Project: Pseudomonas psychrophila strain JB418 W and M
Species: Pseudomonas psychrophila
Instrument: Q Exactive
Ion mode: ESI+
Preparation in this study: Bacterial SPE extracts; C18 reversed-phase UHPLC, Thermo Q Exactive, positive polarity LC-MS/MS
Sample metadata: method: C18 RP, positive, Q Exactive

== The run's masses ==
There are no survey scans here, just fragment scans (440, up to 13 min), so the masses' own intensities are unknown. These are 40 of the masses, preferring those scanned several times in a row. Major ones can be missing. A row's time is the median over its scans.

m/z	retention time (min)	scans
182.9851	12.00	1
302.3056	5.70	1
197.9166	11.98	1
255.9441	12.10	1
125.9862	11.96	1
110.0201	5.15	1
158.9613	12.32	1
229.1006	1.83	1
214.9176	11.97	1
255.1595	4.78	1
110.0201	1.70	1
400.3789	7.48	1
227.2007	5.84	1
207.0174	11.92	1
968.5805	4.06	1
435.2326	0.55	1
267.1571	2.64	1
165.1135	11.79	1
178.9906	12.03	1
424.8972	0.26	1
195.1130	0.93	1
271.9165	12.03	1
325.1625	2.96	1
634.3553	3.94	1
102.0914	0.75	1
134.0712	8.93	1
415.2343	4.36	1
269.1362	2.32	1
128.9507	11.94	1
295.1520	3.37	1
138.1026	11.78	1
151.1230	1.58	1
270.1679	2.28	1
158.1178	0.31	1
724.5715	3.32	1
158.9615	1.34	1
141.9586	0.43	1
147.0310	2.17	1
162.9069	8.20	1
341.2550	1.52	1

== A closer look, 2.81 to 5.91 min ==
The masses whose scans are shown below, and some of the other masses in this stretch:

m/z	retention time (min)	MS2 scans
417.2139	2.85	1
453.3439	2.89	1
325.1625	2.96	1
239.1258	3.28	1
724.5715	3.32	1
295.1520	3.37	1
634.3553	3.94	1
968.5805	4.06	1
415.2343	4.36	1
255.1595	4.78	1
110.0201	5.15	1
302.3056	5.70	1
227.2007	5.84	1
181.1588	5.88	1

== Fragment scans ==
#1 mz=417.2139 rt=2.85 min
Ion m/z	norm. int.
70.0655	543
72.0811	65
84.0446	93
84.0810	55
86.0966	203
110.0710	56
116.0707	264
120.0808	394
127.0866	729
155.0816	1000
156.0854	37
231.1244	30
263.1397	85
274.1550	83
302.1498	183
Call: Ion C21H29N4O5+, likely [M+H]+ of C21H28N4O5; structure open. Estimated probability 0.99. Class: Polypeptides.
Fragment ions: 70.0655: C4H8N+; 72.0811: C4H10N+; 84.0446: C4H6NO+; 84.0810: C5H10N+; 86.0966: C5H12N+; 110.0710: C5H8N3+; 116.0707: C5H10NO2+; 120.0808: C8H10N+; 127.0866: C6H11N2O+; 155.0816: C7H11N2O2+; 263.1397: C14H19N2O3+; 274.1550: C15H20N3O2+; 302.1498: C16H20N3O3+
Candidates for C21H28N4O5 [M+H]+, with the chance of each: NCC(=O)N1CCCC1C(=O)NC(Cc1ccccc1)C(=O)N1CCCC1C(=O)O (in silico), p=0.21; something else, p=0.79

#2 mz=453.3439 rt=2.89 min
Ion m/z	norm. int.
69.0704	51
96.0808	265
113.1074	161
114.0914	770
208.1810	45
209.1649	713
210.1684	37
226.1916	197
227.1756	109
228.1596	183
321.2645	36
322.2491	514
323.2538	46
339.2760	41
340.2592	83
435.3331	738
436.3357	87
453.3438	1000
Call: Composition C24H45N4O4+; not identified further. Estimated probability 0.99. Class: Lactams.
Fragment ions: 69.0704: C5H9+; 96.0808: C6H10N+; 113.1074: C6H13N2+; 114.0914: C6H12NO+; 208.1810: C12H22N3+; 209.1649: C12H21N2O+; 226.1916: C12H24N3O+; 227.1756: C12H23N2O2+; 228.1596: C12H22NO3+; 321.2645: C18H33N4O+; 322.2491: C18H32N3O2+; 339.2760: C18H35N4O2+; 340.2592: C18H34N3O3+; 435.3331: C24H43N4O3+; 453.3438: precursor

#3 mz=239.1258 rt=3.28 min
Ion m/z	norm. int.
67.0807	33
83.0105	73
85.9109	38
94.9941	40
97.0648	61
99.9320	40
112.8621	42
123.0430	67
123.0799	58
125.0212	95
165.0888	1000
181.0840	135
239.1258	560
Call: Ion C11H20NaO4+, likely [M+Na]+ of C11H20O4; structure open. Estimated probability 0.80.
Fragment ions: 83.0105: C2H4NaO2+; 97.0648: C6H9O+; 123.0799: C8H11O+; 125.0212: C4H6NaO3+; 165.0888: C8H14NaO2+; 181.0840: C8H14NaO3+; 239.1258: precursor

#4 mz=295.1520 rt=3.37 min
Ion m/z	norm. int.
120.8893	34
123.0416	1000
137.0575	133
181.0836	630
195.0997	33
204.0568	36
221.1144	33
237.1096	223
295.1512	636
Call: Tentative composition C14H24NaO5+. Estimated probability 0.75.
Fragment ions: 123.0416: C5H8NaO2+; 137.0575: C6H10NaO2+; 181.0836: C8H14NaO3+; 237.1096: C11H18NaO4+; 295.1512: precursor

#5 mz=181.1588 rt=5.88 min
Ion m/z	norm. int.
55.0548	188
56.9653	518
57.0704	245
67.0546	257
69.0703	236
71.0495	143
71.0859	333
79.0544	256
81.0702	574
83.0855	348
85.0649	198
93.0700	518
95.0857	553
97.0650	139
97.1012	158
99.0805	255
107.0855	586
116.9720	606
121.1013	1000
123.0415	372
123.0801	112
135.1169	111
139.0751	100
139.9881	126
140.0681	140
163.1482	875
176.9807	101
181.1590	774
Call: Ion C12H21O+, likely [M+H]+ of C12H20O; structure open. Estimated probability 0.83.
Fragment ions: 55.0548: C4H7+; 57.0704: C4H9+; 67.0546: C5H7+; 69.0703: C5H9+; 71.0495: C4H7O+; 71.0859: C5H11+; 79.0544: C6H7+; 81.0702: C6H9+; 83.0855: C6H11+; 85.0649: C5H9O+; 93.0700: C7H9+; 95.0857: C7H11+; 97.0650: C6H9O+; 97.1012: C7H13+; 99.0805: C6H11O+; 107.0855: C8H11+; 121.1013: C9H13+; 123.0801: C8H11O+; 135.1169: C10H15+; 163.1482: C12H19+; 181.1590: precursor

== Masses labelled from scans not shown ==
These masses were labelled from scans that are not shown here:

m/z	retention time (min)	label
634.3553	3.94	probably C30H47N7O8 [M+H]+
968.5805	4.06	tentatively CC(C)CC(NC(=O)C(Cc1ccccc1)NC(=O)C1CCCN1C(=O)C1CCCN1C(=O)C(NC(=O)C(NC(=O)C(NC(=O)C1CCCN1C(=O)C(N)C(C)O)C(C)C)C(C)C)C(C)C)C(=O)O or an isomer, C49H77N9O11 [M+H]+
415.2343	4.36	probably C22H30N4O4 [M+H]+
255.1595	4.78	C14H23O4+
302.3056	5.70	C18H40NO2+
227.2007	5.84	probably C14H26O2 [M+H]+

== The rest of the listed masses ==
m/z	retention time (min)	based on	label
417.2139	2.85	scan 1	probably C21H28N4O5 [M+H]+
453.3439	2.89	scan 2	C24H45N4O4+
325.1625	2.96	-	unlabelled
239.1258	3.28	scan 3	probably C11H20O4 [M+Na]+
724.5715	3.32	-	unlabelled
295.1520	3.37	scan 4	tentatively C14H24NaO5+
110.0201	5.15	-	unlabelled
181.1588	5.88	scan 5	probably C12H20O [M+H]+